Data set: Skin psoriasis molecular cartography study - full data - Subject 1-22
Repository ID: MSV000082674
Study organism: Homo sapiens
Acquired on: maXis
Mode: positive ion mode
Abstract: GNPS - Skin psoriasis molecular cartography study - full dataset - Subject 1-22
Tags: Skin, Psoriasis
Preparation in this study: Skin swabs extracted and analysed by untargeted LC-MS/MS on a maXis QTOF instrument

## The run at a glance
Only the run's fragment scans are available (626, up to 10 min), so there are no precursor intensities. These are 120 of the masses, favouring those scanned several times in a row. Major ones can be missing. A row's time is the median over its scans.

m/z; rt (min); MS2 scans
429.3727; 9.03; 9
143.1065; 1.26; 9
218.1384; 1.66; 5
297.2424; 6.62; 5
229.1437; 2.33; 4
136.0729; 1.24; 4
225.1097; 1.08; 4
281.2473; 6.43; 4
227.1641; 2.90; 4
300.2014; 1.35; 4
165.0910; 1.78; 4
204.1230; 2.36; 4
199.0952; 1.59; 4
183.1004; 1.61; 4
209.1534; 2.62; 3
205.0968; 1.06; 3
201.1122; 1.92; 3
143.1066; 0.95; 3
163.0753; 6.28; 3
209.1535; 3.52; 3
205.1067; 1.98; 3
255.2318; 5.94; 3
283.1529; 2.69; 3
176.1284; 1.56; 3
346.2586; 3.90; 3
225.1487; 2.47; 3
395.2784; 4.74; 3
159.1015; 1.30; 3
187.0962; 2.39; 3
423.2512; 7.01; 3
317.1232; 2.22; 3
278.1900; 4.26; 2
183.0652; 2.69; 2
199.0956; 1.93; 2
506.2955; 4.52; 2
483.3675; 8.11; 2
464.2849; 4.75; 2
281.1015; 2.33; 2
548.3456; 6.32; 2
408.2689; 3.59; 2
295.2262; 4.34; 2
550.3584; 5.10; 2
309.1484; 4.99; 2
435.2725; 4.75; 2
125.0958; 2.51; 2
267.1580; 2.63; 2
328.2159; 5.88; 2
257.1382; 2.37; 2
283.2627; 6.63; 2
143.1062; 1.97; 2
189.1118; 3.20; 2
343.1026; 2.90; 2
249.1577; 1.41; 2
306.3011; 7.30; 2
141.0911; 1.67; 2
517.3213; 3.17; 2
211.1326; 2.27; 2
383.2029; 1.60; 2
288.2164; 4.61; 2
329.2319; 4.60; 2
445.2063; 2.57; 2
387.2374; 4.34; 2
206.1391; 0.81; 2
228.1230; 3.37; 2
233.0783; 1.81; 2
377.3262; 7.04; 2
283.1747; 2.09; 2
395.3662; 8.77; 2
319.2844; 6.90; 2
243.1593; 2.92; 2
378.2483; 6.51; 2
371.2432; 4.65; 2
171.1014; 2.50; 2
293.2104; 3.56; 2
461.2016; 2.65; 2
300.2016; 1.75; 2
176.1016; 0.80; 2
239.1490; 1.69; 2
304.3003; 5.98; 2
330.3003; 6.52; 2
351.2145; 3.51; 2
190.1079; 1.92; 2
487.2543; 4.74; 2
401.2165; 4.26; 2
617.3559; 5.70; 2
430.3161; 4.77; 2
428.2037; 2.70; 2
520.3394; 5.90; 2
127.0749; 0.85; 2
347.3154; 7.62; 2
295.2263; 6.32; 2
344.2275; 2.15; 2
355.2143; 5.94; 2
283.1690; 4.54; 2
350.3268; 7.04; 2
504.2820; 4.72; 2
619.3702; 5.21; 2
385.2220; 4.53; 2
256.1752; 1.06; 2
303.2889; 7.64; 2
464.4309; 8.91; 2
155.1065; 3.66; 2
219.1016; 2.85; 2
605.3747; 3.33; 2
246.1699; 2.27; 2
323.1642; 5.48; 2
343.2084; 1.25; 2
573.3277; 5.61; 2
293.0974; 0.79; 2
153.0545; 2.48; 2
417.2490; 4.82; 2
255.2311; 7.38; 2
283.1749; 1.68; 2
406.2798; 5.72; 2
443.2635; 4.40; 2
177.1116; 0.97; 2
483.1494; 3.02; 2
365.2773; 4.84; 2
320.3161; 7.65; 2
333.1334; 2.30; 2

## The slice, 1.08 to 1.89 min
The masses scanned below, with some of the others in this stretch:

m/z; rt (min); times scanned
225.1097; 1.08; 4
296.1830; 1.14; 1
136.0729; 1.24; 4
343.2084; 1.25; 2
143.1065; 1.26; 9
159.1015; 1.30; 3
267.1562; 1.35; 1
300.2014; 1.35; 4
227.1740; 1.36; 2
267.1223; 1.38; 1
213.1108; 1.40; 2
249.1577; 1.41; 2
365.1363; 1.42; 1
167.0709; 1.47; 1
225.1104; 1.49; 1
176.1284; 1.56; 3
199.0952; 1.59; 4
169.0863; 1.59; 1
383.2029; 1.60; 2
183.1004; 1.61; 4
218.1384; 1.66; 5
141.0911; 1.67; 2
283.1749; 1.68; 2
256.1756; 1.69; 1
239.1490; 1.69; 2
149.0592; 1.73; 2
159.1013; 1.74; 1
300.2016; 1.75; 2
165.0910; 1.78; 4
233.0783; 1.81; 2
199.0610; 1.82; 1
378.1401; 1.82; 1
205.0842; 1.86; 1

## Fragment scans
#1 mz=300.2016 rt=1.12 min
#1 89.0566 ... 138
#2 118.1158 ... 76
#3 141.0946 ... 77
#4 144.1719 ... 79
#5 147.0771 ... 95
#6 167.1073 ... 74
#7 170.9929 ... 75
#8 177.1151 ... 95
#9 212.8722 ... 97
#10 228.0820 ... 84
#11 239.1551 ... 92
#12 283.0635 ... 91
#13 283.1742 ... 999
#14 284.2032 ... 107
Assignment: Precursor loses NH3 to 283.1742. No confident formula. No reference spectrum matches.

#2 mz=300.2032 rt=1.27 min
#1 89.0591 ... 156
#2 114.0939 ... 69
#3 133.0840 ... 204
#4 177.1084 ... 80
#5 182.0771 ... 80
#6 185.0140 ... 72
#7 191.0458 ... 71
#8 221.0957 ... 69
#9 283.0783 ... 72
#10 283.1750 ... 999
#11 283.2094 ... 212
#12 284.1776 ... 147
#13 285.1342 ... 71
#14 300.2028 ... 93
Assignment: Small ions: 89.0591 C4H9O2+. Often a marker: 89.0591 (polyethylene glycol unit); isomers are possible. No confident formula. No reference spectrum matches.

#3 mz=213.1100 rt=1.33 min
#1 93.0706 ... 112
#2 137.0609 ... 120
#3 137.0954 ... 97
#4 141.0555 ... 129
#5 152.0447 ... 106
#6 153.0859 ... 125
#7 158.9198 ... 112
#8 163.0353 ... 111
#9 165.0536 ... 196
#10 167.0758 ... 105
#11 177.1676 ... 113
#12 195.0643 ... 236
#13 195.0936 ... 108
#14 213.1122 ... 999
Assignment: No confident formula. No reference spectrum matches.

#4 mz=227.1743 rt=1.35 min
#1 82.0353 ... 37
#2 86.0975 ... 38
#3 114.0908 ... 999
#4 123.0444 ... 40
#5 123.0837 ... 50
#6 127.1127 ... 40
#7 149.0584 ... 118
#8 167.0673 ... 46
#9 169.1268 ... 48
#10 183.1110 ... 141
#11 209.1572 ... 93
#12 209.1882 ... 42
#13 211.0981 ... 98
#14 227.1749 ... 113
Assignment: Ion formula probably C12H23N2O2+. This spectrum alone may not be enough to confirm it.
Assigned peaks:
- 114.0908 C6H12NO+
- 127.1127 C8H15O+
- 227.1749 C12H23N2O2+ precursor

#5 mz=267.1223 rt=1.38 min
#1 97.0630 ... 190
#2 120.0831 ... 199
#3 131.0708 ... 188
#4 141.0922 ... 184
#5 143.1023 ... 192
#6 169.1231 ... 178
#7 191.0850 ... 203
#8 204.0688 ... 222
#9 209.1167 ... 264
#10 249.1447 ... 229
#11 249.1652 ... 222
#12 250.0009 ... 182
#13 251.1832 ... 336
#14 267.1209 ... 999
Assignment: Small ions: 169.1231 C10H17O2+, 131.0708 C6H11O3+. No confident formula. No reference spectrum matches.

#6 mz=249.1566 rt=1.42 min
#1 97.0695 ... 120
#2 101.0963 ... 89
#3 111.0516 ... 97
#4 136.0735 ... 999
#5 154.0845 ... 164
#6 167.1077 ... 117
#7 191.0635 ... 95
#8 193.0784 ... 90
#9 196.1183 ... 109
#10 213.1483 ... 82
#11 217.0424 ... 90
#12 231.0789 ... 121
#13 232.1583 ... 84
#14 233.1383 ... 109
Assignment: Ion formula C12H22N2NaO2+; adduct and structure open. This ion alone may not settle the call.
Assigned peaks:
- 101.0963 C6H13O+
- 111.0516 C3H8N2NaO+
- 136.0735 C6H11NNaO+
- 154.0845 C6H13NNaO2+ (loss of C6H9N)
- 167.1077 C10H15O2+ (loss of C2H7N2Na)

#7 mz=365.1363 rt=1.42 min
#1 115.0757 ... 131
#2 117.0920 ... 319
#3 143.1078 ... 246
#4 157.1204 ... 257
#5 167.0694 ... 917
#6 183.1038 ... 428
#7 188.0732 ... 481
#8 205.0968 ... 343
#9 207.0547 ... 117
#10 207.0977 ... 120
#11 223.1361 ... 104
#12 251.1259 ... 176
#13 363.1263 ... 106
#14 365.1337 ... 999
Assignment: Ion formula probably C20H22NaO5+. This ion alone may not settle the call.

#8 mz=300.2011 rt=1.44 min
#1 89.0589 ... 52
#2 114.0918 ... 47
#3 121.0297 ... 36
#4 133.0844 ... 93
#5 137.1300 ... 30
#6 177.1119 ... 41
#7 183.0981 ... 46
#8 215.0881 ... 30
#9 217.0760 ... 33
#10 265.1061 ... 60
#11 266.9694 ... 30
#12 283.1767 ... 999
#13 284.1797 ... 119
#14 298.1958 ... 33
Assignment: [M+NH4]+ of C12H26O7; best candidate, uncertain: Hexaethylene glycol, OCCOCCOCCOCCOCCOCCO. This scan alone may not settle the call.
Assigned peaks:
- 89.0589 C4H9O2+
- 283.1767 C12H27O7+ (loss of NH3)
Possible structures for C12H26O7 [M+NH4]+ (probability):
- Hexaethylene glycol, OCCOCCOCCOCCOCCOCCO: 65%
- something else: 35%

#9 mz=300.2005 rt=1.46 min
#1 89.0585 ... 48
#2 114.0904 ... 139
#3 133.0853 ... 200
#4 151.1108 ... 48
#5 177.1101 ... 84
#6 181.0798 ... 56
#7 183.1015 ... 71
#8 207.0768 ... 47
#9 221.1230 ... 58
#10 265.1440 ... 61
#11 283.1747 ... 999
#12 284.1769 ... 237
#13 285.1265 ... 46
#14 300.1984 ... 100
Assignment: Precursor loses NH3 to 283.1747. No confident formula. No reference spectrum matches.

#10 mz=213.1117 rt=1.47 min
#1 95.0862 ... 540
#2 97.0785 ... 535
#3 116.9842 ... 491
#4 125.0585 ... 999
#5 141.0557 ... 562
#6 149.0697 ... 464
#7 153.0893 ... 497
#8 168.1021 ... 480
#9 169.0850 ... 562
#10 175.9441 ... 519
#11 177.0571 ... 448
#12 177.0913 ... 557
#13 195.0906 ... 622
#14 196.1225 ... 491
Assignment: Precursor loses 2 H2O to 177.0913. Small ions: 95.0862 C7H11+. No confident formula. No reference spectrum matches.

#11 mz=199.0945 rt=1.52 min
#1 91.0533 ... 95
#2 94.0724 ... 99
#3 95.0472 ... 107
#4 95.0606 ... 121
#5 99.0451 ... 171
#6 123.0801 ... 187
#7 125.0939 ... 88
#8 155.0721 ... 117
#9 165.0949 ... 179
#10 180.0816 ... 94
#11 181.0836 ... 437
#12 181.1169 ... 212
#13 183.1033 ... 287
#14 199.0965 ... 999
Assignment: Precursor loses H2O to 181.0836, C2H2O3 to 125.0939. Small ions: 95.0606 C5H7N2+. No confident formula. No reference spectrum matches.

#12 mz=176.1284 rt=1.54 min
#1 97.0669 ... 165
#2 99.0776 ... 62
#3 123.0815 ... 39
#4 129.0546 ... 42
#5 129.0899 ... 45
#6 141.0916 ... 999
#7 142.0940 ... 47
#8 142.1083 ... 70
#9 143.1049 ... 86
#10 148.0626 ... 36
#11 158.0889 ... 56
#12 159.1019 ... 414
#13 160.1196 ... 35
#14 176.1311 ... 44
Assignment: Ion C8H18NO3+, likely [M+NH4]+ of C8H14O3; structure open. This scan alone may not settle the call.
Assigned peaks:
- 129.0899 C7H13O2+ (loss of CH5NO)
- 141.0916 C8H13O2+ (loss of H2O + NH3)
- 159.1019 C8H15O3+ (loss of NH3)

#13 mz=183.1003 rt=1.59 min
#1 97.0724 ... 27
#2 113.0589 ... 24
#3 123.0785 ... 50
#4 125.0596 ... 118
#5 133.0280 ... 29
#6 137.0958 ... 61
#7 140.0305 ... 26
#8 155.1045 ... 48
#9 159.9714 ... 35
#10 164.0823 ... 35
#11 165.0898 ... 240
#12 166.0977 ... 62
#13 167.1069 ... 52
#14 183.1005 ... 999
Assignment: Ion formula probably C10H15O3+.
Assigned peaks:
- 113.0589 C6H9O2+ (loss of C4H6O)
- 125.0596 C7H9O2+ (loss of C3H6O)
- 137.0958 C9H13O+ (loss of CH2O2)
- 164.0823 C10H12O2+•
- 165.0898 C10H13O2+ (loss of H2O)
- 166.0977 C10H14O2+•
- 183.1005 C10H15O3+ precursor

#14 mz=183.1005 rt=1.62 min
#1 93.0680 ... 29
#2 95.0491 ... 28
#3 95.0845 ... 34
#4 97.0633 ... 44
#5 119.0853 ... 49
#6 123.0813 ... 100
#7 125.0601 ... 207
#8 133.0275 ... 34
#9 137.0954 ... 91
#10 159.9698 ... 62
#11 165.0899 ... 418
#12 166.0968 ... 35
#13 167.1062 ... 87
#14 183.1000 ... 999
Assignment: Ion C10H15O3+, likely [M+H]+ of C10H14O3; structure open.
Assigned peaks:
- 95.0491 C6H7O+ (loss of C4H8O2)
- 95.0845 C7H11+ (loss of C3H4O3)
- 119.0853 C9H11+ (loss of CH2O2 + H2O)
- 123.0813 C8H11O+ (loss of C2H4O2)
- 125.0601 C7H9O2+ (loss of C3H6O)
- 137.0954 C9H13O+ (loss of CH2O2)
- 165.0899 C10H13O2+ (loss of H2O)
- 183.1000 C10H15O3+ precursor

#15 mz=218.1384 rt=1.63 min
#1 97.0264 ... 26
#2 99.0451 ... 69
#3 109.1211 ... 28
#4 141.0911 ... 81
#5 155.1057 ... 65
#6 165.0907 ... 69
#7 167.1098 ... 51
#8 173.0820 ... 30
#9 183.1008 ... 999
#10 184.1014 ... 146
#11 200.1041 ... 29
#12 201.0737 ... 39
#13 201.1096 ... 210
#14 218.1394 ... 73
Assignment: Ion C10H20NO4+, likely [M+NH4]+ of C10H16O4; structure open.
Assigned peaks:
- 99.0451 C5H7O2+
- 141.0911 C8H13O2+ (loss of C2H7NO2)
- 155.1057 C9H15O2+ (loss of CH5NO2)
- 165.0907 C10H13O2+ (loss of 2 H2O + NH3)
- 183.1008 C10H15O3+ (loss of H2O + NH3)
- 218.1394 C10H20NO4+ precursor
Possible structures for C10H16O4 [M+NH4]+ (probability):
- 6,9-dioxo-decanoic acid, CC(=O)CCC(=O)CCCCC(=O)O: 32%
- 2-[1-(carboxymethyl)cyclohexyl]acetic acid, O=C(O)CC1(CC(=O)O)CCCCC1: 5%
- something else: 63%

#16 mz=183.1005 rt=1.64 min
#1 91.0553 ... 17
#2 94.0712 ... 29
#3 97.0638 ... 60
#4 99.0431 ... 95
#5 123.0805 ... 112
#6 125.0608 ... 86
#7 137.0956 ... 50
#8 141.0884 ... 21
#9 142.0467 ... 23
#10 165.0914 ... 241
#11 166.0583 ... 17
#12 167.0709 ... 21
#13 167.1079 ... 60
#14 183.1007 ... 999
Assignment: Comes out with scan 15, and together they fit one molecule, C10H16O4, as [M+NH4]+ there and [M+H-H2O]+ here. The ion is then C10H15O3+.
Assigned peaks:
- 91.0553 C7H7+ (loss of C3H8O3)
- 97.0638 C6H9O+ (loss of C4H6O2)
- 99.0431 C5H7O2+ (loss of C5H8O)
- 123.0805 C8H11O+ (loss of C2H4O2)
- 125.0608 C7H9O2+ (loss of C3H6O)
- 137.0956 C9H13O+ (loss of CH2O2)
- 165.0914 C10H13O2+ (loss of H2O)
- 167.0709 C9H11O3+ (loss of CH4)
- 183.1007 C10H15O3+ precursor

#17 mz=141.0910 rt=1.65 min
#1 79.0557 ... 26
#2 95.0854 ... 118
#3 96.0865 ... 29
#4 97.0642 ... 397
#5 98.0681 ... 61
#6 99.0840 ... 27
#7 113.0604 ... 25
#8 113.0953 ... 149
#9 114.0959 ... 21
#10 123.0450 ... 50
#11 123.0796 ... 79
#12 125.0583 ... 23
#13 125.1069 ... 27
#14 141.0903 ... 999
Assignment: Ion formula C8H13O2+; adduct and structure open. This scan alone may not settle the call.
Assigned peaks:
- 95.0854 C7H11+ (loss of CH2O2)
- 97.0642 C6H9O+ (loss of C2H4O)
- 113.0604 C6H9O2+ (loss of C2H4)
- 113.0953 C7H13O+ (loss of CO)
- 123.0796 C8H11O+ (loss of H2O)
- 141.0903 C8H13O2+ precursor

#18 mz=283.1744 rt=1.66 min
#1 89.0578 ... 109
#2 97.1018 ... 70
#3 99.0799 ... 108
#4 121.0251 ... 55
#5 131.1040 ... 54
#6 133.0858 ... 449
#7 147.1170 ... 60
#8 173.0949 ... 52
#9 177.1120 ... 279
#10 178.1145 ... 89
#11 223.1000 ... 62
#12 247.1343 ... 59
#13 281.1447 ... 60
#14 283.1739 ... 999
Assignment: [M+H]+ of C12H26O7; best candidate, uncertain: Hexaethylene glycol, OCCOCCOCCOCCOCCOCCO.
Assigned peaks:
- 97.1018 C7H13+
- 99.0799 C6H11O+
- 133.0858 C6H13O3+
- 147.1170 C11H15+
- 177.1120 C8H17O4+
- 283.1739 C12H27O7+ precursor
Possible structures for C12H26O7 [M+H]+ (probability):
- Hexaethylene glycol, OCCOCCOCCOCCOCCOCCO: 57%
- something else: 43%

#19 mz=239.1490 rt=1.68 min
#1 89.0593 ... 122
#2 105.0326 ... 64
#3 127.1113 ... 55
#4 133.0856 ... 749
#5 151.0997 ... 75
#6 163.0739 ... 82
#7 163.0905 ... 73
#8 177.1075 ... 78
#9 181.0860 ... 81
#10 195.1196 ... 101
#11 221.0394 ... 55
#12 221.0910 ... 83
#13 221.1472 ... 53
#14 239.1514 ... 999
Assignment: Small ions: 89.0593 C4H9O2+. Often a marker: 89.0593 (polyethylene glycol unit); isomers are possible. Tentative formulas, best first: C10H23O6+, score 0.33. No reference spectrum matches.

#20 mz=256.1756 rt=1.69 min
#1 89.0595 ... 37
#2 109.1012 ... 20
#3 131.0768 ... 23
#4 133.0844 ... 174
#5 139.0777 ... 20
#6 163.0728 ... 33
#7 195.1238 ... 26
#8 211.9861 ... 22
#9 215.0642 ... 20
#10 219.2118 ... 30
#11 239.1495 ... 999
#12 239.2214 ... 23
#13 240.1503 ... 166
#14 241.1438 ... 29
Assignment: Ion formula probably C10H26NO6+. This ion alone may not settle the call.
Assigned peaks:
- 239.1495 C10H23O6+ (loss of NH3)

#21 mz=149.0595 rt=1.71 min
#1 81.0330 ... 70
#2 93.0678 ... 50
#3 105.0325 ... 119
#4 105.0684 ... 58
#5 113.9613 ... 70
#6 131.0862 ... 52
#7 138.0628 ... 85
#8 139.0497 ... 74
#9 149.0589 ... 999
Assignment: Ion C9H9O2+, likely [M+H]+ of C9H8O2; structure open.

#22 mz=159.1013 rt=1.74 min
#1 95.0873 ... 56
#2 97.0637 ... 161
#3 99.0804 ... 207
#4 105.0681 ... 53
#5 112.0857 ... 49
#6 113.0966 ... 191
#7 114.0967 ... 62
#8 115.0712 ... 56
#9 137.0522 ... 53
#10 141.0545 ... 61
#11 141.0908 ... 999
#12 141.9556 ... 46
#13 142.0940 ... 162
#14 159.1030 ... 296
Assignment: Ion C8H15O3+, likely [M+H]+ of C8H14O3; structure open. This scan alone may not settle the call.
Assigned peaks:
- 97.0637 C6H9O+ (loss of C2H6O2)
- 99.0804 C6H11O+ (loss of C2H4O2)
- 113.0966 C7H13O+ (loss of CH2O2)
- 141.0908 C8H13O2+ (loss of H2O)
- 159.1030 C8H15O3+ precursor
Possible structures for C8H14O3 [M+H]+ (probability):
- 7-keto-n-caprylic acid, CC(=O)CCCCCC(=O)O: 10%
- 3-hydroxy-4,5,6-trimethyloxan-2-one, CC1OC(=O)C(O)C(C)C1C: 6%
- 5-butyl-3-hydroxyoxolan-2-one, CCCCC1CC(O)C(=O)O1: 4%
- something else: 80%

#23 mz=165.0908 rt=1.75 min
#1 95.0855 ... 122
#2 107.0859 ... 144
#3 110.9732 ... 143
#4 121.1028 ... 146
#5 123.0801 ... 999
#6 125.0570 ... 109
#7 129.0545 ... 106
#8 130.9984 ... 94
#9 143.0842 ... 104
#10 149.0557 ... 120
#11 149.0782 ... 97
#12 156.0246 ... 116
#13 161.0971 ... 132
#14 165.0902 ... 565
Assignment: Ion C10H13O2+, likely [M+H]+ of C10H12O2; structure open.
Assigned peaks:
- 95.0855 C7H11+ (loss of C3H2O2)
- 107.0859 C8H11+ (loss of C2H2O2)
- 123.0801 C8H11O+ (loss of C2H2O)
- 165.0902 C10H13O2+ precursor

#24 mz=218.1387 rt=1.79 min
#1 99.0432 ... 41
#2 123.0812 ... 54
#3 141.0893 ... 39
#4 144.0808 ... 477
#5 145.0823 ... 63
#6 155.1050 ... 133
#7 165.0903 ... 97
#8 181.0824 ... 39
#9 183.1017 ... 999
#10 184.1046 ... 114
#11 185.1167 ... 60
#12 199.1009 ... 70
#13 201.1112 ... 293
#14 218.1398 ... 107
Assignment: Ion C10H20NO4+, likely [M+NH4]+ of C10H16O4; structure open.
Assigned peaks:
- 99.0432 C5H7O2+
- 123.0812 C8H11O+
- 165.0903 C10H13O2+ (loss of 2 H2O + NH3)
- 183.1017 C10H15O3+ (loss of H2O + NH3)
- 201.1112 C10H17O4+ (loss of NH3)
- 218.1398 C10H20NO4+ precursor
Possible structures for C10H16O4 [M+NH4]+ (probability):
- 6,9-dioxo-decanoic acid, CC(=O)CCC(=O)CCCCC(=O)O: 6%
- 2-[1-(carboxymethyl)cyclohexyl]acetic acid, O=C(O)CC1(CC(=O)O)CCCCC1: 4%
- CC12CCC3(C)C(C)(OOC3(C)O1)O2: 4%
- something else: 86%

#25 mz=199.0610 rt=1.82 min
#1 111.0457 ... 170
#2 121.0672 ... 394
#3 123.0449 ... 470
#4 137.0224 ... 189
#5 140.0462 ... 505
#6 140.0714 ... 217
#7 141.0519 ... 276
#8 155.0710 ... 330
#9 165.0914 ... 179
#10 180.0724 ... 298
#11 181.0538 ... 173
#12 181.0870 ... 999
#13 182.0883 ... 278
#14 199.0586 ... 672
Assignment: Ion formula probably C9H11O5+. Some main peaks are unassigned, so the spectrum may be mixed.

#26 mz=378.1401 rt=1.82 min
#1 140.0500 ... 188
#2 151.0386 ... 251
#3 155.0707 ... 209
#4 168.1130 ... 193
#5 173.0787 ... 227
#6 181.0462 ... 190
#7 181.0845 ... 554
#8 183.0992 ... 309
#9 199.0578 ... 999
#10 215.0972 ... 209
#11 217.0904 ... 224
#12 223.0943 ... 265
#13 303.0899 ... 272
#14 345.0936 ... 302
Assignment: Ion formula probably C15H24NO10+. This scan alone may not settle the call. Some main peaks are unassigned, so the spectrum may be mixed.

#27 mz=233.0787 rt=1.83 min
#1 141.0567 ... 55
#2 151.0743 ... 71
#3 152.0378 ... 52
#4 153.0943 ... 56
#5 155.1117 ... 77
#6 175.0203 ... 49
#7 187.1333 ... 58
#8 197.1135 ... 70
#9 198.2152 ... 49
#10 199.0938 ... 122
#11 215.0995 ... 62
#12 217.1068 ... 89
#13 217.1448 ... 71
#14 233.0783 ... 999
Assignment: Ion formula probably C11H14NaO4+. This ion alone may not settle the call.

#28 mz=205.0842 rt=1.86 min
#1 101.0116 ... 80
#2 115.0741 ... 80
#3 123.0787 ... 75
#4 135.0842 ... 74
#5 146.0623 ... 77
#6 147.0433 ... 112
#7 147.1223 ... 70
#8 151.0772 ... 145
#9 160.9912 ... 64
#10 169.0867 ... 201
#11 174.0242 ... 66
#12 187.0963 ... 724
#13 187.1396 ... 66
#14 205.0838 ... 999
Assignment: Ion formula probably C10H14NaO3+. This scan alone may not settle the call.

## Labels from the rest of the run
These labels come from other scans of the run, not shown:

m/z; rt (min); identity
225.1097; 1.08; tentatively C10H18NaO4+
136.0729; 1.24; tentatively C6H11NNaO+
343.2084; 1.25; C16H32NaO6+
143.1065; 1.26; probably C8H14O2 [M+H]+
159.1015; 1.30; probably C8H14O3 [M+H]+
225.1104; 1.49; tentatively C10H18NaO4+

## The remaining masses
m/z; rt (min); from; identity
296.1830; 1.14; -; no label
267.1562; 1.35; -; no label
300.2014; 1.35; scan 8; tentatively Hexaethylene glycol, C12H26O7 [M+NH4]+, usually a lab contaminant
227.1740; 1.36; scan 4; tentatively C12H23N2O2+
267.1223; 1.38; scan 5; no label
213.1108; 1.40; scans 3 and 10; no label
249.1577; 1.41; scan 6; probably C12H22N2NaO2+
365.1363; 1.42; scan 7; tentatively C20H22NaO5+
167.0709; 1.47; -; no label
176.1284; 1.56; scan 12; probably C8H14O3 [M+NH4]+
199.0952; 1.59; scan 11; no label
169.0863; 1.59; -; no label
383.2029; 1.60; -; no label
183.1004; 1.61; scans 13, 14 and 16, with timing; probably [M+H-H2O]+ of the molecule that gives 218.1384 (C10H16O4)
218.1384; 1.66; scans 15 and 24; probably C10H16O4 [M+NH4]+
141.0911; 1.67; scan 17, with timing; probably [M+H-H2O]+ of the molecule that gives 159.1013 (C8H14O3)
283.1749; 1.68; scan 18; tentatively Hexaethylene glycol, C12H26O7 [M+H]+, usually a lab contaminant
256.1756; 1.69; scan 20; tentatively C10H26NO6+
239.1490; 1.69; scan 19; no label
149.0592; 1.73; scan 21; probably C9H8O2 [M+H]+
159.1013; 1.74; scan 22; probably C8H14O3 [M+H]+
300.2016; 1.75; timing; probably [M+NH4]+ of the molecule that gives 283.1749 (tentatively Hexaethylene glycol), usually a lab contaminant
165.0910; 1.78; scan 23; probably C10H12O2 [M+H]+
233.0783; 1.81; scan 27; tentatively C11H14NaO4+
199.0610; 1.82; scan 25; tentatively C9H11O5+ (the spectrum may be mixed)
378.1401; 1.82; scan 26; tentatively C15H24NO10+ (the spectrum may be mixed)
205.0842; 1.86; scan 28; tentatively C10H14NaO3+

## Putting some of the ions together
- At 1.66 min, 2 masses probably come from one molecule, C10H16O4: 218.1384 [M+NH4]+ and 183.1004 [M+H-H2O]+.
- At 1.68 min, 2 masses probably come from one molecule, tentatively Hexaethylene glycol (C12H26O7), usually a lab contaminant: 283.1749 [M+H]+ and 300.2016 [M+NH4]+.
- At 1.74 min, 2 masses probably come from one molecule, C8H14O3: 159.1013 [M+H]+ and 141.0911 [M+H-H2O]+.